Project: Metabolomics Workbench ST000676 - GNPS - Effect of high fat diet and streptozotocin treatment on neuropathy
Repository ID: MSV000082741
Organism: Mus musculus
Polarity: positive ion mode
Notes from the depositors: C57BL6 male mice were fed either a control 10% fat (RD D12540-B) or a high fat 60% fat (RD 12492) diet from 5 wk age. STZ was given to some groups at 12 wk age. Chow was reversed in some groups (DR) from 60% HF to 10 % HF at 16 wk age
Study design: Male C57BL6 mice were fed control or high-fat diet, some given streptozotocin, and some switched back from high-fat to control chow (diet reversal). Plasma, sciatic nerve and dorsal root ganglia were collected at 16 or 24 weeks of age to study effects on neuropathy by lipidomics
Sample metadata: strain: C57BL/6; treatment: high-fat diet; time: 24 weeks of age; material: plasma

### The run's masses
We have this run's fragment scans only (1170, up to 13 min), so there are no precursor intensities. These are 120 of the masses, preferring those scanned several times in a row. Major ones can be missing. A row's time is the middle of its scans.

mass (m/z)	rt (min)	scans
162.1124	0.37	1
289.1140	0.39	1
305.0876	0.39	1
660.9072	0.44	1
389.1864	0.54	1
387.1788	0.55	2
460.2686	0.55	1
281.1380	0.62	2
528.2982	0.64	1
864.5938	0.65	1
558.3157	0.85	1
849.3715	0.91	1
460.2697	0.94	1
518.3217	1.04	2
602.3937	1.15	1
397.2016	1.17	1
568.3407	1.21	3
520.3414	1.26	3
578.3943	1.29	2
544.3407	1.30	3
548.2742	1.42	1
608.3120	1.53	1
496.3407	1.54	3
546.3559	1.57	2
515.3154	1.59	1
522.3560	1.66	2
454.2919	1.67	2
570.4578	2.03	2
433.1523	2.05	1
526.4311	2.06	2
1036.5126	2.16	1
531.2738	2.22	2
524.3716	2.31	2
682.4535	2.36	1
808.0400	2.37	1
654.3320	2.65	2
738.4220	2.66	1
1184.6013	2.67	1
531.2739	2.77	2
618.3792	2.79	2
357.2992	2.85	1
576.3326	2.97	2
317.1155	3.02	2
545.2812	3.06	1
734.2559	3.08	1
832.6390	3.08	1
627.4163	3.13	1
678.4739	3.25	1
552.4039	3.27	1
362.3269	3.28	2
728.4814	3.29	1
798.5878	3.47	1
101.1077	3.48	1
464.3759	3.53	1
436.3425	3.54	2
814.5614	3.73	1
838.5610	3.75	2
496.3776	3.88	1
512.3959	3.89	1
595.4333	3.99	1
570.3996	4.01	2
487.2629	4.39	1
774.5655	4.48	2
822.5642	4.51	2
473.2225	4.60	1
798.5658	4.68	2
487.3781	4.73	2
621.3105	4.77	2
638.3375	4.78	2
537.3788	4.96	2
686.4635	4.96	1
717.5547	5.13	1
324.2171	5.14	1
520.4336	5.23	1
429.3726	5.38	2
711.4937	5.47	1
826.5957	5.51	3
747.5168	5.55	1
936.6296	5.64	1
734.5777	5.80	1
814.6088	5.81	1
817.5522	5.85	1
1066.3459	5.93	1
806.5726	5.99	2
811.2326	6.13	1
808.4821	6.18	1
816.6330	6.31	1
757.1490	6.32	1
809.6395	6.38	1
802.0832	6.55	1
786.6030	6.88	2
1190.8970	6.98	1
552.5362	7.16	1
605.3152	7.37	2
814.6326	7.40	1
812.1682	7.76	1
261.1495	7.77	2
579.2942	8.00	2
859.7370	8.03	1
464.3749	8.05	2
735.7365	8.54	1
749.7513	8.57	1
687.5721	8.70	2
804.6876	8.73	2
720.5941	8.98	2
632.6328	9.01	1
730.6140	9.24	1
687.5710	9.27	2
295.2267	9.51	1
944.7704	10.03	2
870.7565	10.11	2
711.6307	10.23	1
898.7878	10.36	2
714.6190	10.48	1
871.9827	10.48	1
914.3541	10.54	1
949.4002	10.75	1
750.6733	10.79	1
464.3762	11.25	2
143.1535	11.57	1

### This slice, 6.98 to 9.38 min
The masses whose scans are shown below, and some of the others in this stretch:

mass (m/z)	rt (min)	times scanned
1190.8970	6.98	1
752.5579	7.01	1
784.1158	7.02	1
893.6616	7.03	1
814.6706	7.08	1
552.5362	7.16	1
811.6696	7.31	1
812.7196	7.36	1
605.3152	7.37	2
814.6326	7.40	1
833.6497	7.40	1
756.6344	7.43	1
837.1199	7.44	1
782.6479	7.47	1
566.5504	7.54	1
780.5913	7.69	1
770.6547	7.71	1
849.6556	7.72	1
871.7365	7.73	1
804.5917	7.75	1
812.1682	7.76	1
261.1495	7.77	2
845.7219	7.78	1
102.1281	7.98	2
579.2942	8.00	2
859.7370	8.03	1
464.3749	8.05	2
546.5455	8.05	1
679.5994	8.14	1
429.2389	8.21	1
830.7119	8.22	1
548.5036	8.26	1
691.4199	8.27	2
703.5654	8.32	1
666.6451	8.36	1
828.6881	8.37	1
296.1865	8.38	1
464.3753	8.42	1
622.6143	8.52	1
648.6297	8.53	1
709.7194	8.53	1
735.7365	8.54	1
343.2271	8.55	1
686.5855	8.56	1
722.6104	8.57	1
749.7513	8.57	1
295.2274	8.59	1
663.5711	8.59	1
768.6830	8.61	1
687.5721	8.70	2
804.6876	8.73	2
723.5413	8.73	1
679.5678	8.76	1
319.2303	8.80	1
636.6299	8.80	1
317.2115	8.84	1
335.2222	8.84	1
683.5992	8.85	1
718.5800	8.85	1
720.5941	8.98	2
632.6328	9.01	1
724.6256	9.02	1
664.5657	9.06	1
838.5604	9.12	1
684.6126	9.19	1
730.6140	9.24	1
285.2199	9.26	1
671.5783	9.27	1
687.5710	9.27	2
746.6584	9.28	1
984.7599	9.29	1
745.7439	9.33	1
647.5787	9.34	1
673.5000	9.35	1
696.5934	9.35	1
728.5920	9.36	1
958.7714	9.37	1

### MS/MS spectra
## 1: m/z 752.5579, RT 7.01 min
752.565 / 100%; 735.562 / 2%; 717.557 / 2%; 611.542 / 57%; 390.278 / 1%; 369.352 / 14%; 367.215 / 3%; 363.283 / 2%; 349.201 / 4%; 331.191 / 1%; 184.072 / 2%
Formula candidates: C43H79NO7P+, score 0.63; C45H74N3O6+, score 0.24. The first would be C43H78NO7P as [M+H]+. If C43H79NO7P+: peaks explained: 611.542 C41H71O3+, 369.352 C27H45+.

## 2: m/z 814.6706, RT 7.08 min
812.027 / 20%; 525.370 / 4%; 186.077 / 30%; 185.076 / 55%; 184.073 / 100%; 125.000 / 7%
Precursor ion composition C47H93NO7P+; no structure assigned.
Peak formulas, by exact mass:
m/z 125.000 C2H6O4P+
m/z 184.073 C5H15NO4P+

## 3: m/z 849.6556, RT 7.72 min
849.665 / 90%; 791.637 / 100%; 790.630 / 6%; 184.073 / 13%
Tentative composition C50H91NO7P+. The selected precursor is its M+1 isotope peak.

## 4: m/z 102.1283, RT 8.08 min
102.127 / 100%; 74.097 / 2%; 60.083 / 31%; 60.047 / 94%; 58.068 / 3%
Tentative composition C6H16N+. Some main peaks are unassigned, so the spectrum may be mixed.

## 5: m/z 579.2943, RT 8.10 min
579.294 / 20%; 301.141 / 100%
Tentative composition C32H44NaO8+. A better scan would help confirm this.
Peak formulas, by exact mass:
m/z 301.141 C16H22NaO4+
m/z 579.294 C32H44NaO8+ precursor

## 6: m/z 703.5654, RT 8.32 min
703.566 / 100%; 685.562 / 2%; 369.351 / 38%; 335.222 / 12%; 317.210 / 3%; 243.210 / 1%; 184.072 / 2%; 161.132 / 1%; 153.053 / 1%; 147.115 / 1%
Ion formula C47H75O4+; adduct and structure open. Class: Steroids and steroid derivatives.
Peak formulas, by exact mass:
m/z 317.210 C20H29O3+
m/z 335.222 C20H31O4+
m/z 369.351 C27H45+
m/z 703.566 C47H75O4+ precursor

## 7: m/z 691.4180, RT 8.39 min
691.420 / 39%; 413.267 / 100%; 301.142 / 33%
Ion formula C40H60NaO8+; adduct and structure open. A better scan would help confirm this.

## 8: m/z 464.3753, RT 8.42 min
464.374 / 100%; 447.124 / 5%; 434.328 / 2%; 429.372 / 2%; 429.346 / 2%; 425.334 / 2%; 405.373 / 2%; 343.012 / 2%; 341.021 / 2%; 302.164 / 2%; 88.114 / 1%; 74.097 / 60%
Tentative composition C28H50NO4+.
Peak formulas, by exact mass:
m/z 74.097 C4H12N+
m/z 464.374 C28H50NO4+ precursor

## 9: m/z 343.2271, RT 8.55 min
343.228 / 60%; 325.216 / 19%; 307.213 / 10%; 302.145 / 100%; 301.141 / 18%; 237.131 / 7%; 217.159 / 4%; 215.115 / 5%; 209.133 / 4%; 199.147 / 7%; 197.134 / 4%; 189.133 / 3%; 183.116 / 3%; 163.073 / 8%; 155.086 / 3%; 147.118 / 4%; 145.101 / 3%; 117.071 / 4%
Tentative composition C22H31O3+. Some main peaks are unassigned, so the spectrum may be mixed.

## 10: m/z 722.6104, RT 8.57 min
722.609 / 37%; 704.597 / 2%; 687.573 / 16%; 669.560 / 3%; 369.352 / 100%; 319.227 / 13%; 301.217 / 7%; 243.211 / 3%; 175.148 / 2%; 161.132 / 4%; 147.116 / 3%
Ion formula C47H80NO4+; adduct and structure open.
Peak formulas, by exact mass:
m/z 301.217 C20H29O2+
m/z 319.227 C20H31O3+
m/z 369.352 C27H45+
m/z 687.573 C47H75O3+ loss of H2O + NH3
m/z 722.609 C47H80NO4+ precursor

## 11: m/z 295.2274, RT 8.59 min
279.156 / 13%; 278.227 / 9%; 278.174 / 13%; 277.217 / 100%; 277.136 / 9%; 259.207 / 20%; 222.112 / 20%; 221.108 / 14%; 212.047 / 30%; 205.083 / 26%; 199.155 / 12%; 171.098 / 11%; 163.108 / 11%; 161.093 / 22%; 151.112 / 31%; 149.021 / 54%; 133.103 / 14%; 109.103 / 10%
Mass differences fit H2O to 277.217. By mass alone: 151.112 C10H15O+.

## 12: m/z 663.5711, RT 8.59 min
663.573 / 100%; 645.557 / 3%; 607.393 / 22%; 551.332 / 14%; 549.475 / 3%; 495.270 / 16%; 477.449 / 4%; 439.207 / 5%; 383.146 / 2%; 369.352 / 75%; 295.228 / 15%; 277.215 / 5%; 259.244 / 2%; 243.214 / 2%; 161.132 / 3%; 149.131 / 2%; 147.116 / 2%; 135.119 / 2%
Likely formula C45H74O3 ([M+H]+, ion C45H75O3+).
Peak formulas, by exact mass:
m/z 277.215 C18H29O2+
m/z 369.352 C27H45+
m/z 645.557 C45H73O2+ loss of H2O
m/z 663.573 C45H75O3+ precursor

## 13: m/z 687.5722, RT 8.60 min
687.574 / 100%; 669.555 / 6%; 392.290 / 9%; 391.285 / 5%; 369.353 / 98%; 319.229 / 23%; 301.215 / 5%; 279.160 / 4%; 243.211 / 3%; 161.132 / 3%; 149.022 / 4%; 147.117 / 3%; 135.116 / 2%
Likely formula C47H74O3 ([M+H]+, ion C47H75O3+). A better scan would help confirm this.
Peak formulas, by exact mass:
m/z 301.215 C20H29O2+
m/z 369.353 C27H45+
m/z 687.574 C47H75O3+ precursor

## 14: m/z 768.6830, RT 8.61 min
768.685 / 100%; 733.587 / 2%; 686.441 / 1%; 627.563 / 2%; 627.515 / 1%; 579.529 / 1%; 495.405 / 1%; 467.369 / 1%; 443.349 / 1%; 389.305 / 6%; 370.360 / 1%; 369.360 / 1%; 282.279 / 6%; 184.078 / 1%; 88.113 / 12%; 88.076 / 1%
By mass alone: 88.113 C5H14N+, 88.076 C4H10NO+.

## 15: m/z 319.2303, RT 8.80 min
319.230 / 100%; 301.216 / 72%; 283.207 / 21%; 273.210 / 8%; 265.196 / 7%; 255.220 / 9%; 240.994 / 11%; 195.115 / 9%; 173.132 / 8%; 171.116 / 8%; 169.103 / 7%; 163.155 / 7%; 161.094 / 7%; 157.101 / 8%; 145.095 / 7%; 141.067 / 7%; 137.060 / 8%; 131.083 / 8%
Mass differences fit 2 H2O to 283.207. By mass alone: 163.155 C6H19N4O+.

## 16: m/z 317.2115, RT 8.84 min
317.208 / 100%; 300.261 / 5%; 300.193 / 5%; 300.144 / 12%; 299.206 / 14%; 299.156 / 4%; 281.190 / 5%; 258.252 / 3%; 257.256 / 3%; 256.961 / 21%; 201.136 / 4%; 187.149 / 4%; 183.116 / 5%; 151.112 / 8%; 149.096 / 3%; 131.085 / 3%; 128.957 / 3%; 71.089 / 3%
Mass differences fit 2 H2O to 281.190. By mass alone: 151.112 C10H15O+, 131.085 C10H11+.

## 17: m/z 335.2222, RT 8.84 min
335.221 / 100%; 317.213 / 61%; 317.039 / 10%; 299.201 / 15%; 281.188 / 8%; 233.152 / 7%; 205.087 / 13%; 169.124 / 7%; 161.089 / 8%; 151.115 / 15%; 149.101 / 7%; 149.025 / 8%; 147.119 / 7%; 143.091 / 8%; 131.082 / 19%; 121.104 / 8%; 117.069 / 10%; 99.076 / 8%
Ion formula C20H31O4+; adduct and structure open.

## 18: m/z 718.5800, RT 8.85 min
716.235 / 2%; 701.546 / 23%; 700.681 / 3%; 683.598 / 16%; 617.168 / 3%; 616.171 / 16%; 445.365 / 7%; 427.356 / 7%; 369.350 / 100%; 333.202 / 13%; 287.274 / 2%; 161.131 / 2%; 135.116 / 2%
Likely formula C47H72O4 ([M+NH4]+, ion C47H76NO4+). A better scan would help confirm this.
Candidates for C47H72O4 [M+NH4]+, with the chance of each:
CCCCC1CCC(c2ccc(OC(=O)CCC(=O)OC3CCC4(C)C(=CCC5C4CCC4(C)C(C(C)CCCC(C)C)CCC54)C3)cc2)CC1 0.12
CC(C)CCCC(C)C1CCC2C3CC=C4CC(OC(=O)CCCC=CCC5C=CC(=O)C5=CC=CCCCCCO)CCC4(C)C3CCC12C (in silico) 0.04
something else 0.84
Peak formulas, by exact mass:
m/z 369.350 C27H45+
m/z 427.356 C29H47O2+
m/z 445.365 C29H49O3+
m/z 701.546 C47H73O4+ loss of NH3

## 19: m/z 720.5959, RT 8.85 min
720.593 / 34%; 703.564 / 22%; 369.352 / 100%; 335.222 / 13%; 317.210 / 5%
Tentatively CCCCCC(O)C=CC1C(=O)C=CC1CC=CCCCC(=O)OC1CCC2(C)C(=CCC3C2CCC2(C)C(C(C)CCCC(C)C)CCC32)C1 (C47H74O4, [M+NH4]+).
Candidates for C47H74O4 [M+NH4]+, with the chance of each:
CCCCCC(O)C=CC1C(=O)C=CC1CC=CCCCC(=O)OC1CCC2(C)C(=CCC3C2CCC2(C)C(C(C)CCCC(C)C)CCC32)C1 0.62
something else 0.38
Peak formulas, by exact mass:
m/z 317.210 C20H29O3+
m/z 335.222 C20H31O4+
m/z 369.352 C27H45+
m/z 703.564 C47H75O4+ loss of NH3
m/z 720.593 C47H78NO4+ precursor

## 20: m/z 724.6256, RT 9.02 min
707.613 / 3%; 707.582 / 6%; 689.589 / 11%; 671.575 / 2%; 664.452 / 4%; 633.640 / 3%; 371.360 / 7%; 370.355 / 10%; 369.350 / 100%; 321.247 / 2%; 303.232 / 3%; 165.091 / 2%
A weak lead: CE 20:3;O2, C47H78O4, [M+NH4]+.
Peak formulas, by exact mass:
m/z 369.350 C27H45+
m/z 689.589 C47H77O3+ loss of H2O + NH3

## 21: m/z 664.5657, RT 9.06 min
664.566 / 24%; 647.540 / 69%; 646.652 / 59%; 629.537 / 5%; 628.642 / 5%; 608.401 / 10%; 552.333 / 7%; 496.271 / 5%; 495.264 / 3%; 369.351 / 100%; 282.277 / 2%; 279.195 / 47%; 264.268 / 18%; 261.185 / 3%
Likely formula C44H70O3 ([M+NH4]+, ion C44H74NO3+).
Candidates for C44H70O3 [M+NH4]+, with the chance of each:
CCCCCCCCCCOc1ccc(C(=O)OC2CCC3(C)C(=CCC4C3CCC3(C)C(C(C)CCCC(C)C)CCC43)C2)cc1 0.21
CCCCCCCCCC(Oc1ccccc1)C(=O)OC1CCC2(C)C(=CCC3C2CCC2(C)C(C(C)CCCC(C)C)CCC32)C1 0.07
CC(C)CCCC(C)CCOc1ccc(C(=O)OC2CCC3(C)C(=CCC4C3CCC3(C)C(C(C)CCCC(C)C)CCC43)C2)cc1 0.04
CC(C)CCCC(C)C1CCC2C3CC=C4CC(OC(=O)CCCCCCCCCCOc5ccccc5)CCC4(C)C3CCC12C (in silico) 0.04
something else 0.64
Peak formulas, by exact mass:
m/z 264.268 C18H34N+
m/z 279.195 C17H27O3+
m/z 369.351 C27H45+
m/z 647.540 C44H71O3+ loss of NH3
m/z 664.566 C44H74NO3+ precursor

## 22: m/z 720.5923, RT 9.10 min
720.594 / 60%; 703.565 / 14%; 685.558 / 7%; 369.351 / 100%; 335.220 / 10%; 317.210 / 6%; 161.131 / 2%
Tentatively CCCCCC(O)C=CC1C(=O)C=CC1CC=CCCCC(=O)OC1CCC2(C)C(=CCC3C2CCC2(C)C(C(C)CCCC(C)C)CCC32)C1 (C47H74O4, [M+NH4]+).
Candidates for C47H74O4 [M+NH4]+, with the chance of each:
CCCCCC(O)C=CC1C(=O)C=CC1CC=CCCCC(=O)OC1CCC2(C)C(=CCC3C2CCC2(C)C(C(C)CCCC(C)C)CCC32)C1 0.62
something else 0.38
Peak formulas, by exact mass:
m/z 317.210 C20H29O3+
m/z 335.220 C20H31O4+
m/z 369.351 C27H45+
m/z 685.558 C47H73O3+ loss of H2O + NH3
m/z 703.565 C47H75O4+ loss of NH3
m/z 720.594 C47H78NO4+ precursor

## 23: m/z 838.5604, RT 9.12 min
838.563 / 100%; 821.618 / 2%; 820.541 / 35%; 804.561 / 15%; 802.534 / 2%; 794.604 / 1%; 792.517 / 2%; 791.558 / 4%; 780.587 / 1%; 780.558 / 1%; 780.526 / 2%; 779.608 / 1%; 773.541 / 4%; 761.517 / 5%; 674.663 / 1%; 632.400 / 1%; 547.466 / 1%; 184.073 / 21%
Tentative composition C46H81NO10P+.

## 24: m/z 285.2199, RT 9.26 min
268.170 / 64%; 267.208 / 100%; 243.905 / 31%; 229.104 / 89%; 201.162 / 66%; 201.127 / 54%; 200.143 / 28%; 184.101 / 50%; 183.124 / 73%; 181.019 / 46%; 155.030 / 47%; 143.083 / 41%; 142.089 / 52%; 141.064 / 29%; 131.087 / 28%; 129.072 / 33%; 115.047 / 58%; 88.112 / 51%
Mass differences fit H2O to 267.208.

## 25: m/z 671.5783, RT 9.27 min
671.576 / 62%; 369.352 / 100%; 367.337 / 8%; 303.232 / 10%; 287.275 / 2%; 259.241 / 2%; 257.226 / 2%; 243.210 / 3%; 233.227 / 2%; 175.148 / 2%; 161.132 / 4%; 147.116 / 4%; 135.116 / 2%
Likely the lipid CE 20:5 (C47H74O2, [M+H]+).
Peak formulas, by exact mass:
m/z 161.132 C12H17+
m/z 303.232 C20H31O2+
m/z 367.337 C27H43+
m/z 369.352 C27H45+
m/z 671.576 C47H75O2+ precursor

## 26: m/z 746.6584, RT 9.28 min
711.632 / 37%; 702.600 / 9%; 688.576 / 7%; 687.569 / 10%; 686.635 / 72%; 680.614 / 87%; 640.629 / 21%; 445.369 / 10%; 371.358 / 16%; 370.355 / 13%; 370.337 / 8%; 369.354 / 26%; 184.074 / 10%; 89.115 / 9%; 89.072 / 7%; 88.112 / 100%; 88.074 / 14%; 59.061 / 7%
Mass differences fit C2H4O2 to 686.635. By mass alone: 89.072 C3H9N2O+, 88.112 C5H14N+, 59.061 C2H7N2+.

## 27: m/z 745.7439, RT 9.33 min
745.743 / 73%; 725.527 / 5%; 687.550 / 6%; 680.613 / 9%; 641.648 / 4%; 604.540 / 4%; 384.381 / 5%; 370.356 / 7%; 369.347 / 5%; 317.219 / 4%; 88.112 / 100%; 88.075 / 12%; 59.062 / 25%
By mass alone: 88.112 C5H14N+, 88.075 C4H10NO+.

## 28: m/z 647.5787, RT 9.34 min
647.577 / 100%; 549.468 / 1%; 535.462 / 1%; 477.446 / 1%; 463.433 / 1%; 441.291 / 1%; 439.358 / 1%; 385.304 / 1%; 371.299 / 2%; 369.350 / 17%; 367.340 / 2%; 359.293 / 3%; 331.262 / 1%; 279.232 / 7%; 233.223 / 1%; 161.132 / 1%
A weak lead: CE 18:3, C45H74O2, [M+H]+.
Peak formulas, by exact mass:
m/z 161.132 C12H17+
m/z 279.232 C18H31O2+
m/z 331.262 C22H35O2+
m/z 359.293 C24H39O2+
m/z 369.350 C27H45+
m/z 439.358 C30H47O2+
m/z 477.446 C35H57+ loss of C10H18O2
m/z 549.468 C38H61O2+ loss of C7H14
m/z 647.577 C45H75O2+ precursor

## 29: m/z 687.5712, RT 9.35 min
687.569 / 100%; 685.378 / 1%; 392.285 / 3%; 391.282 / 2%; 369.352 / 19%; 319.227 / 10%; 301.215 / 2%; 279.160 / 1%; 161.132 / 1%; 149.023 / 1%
Likely formula C47H74O3 ([M+H]+, ion C47H75O3+). A better scan would help confirm this.
Peak formulas, by exact mass:
m/z 149.023 C8H5O3+
m/z 301.215 C20H29O2+
m/z 319.227 C20H31O3+
m/z 369.352 C27H45+
m/z 687.569 C47H75O3+ precursor

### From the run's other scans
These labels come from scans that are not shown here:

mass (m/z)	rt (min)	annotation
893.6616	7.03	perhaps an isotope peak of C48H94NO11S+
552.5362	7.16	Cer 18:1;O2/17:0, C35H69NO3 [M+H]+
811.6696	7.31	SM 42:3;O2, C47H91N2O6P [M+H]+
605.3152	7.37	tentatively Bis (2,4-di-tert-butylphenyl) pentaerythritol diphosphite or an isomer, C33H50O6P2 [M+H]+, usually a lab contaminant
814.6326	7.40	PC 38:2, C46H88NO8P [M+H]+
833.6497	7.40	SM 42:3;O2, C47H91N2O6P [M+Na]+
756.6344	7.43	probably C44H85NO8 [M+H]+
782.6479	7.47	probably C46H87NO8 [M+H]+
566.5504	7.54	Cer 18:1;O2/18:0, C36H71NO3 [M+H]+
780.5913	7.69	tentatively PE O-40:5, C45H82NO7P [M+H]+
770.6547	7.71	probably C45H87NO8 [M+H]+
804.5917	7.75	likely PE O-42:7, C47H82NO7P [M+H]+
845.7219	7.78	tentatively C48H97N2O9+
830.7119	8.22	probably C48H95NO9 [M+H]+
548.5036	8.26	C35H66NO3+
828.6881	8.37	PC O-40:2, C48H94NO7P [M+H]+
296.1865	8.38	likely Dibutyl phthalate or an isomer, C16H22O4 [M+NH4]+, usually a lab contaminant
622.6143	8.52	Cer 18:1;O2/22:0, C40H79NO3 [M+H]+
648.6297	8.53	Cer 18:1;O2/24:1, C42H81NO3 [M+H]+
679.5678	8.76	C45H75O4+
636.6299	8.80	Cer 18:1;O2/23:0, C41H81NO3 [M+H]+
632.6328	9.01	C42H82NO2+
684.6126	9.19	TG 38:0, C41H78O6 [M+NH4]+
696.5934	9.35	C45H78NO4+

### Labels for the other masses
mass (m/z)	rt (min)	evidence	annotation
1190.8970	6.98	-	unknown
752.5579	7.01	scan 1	unknown
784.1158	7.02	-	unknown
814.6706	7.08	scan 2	C47H93NO7P+
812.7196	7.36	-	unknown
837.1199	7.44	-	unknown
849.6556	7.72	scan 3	perhaps an isotope peak of C50H91NO7P+
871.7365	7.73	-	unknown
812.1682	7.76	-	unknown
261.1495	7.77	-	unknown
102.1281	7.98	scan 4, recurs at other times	tentatively C6H16N+ (the spectrum may be mixed) (perhaps background, or a peak's tail)
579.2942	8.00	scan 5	tentatively C32H44NaO8+
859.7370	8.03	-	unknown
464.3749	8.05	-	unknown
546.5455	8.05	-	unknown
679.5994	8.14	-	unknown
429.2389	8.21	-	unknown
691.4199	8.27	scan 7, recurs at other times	probably C40H60NaO8+ (perhaps background, or a peak's tail)
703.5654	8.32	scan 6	C47H75O4+
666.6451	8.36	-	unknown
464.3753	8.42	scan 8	tentatively C28H50NO4+
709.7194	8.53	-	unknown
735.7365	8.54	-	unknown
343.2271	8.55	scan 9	tentatively C22H31O3+ (the spectrum may be mixed)
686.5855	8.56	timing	probably [M+K]+ of the molecule that gives 648.6297 (Cer 18:1;O2/24:1)
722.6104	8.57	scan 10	C47H80NO4+
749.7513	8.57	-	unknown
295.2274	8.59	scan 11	unknown
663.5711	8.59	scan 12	probably C45H74O3 [M+H]+
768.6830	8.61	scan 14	unknown
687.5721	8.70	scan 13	probably C47H74O3 [M+H]+
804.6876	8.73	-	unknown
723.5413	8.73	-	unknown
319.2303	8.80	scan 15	unknown
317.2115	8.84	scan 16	unknown
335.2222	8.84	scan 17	probably C20H31O4+
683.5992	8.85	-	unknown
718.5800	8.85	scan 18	probably C47H72O4 [M+NH4]+
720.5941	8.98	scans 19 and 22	tentatively CCCCCC(O)C=CC1C(=O)C=CC1CC=CCCCC(=O)OC1CCC2(C)C(=CCC3C2CCC2(C)C(C(C)CCCC(C)C)CCC32)C1, C47H74O4 [M+NH4]+
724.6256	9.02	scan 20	tentatively CE 20:3;O2, C47H78O4 [M+NH4]+
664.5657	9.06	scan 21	probably C44H70O3 [M+NH4]+
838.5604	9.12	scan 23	tentatively C46H81NO10P+
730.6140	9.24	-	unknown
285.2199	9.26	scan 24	unknown
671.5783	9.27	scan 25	likely CE 20:5, C47H74O2 [M+H]+
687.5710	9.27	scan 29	probably C47H74O3 [M+H]+
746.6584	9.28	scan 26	unknown
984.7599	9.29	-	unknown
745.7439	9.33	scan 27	unknown
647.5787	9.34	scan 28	tentatively CE 18:3, C45H74O2 [M+H]+
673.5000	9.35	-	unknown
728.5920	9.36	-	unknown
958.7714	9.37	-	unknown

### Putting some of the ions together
- At 8.53 min, 2 masses probably come from one molecule, Cer 18:1;O2/24:1 (C42H81NO3): 648.6297 [M+H]+ and 686.5855 [M+K]+.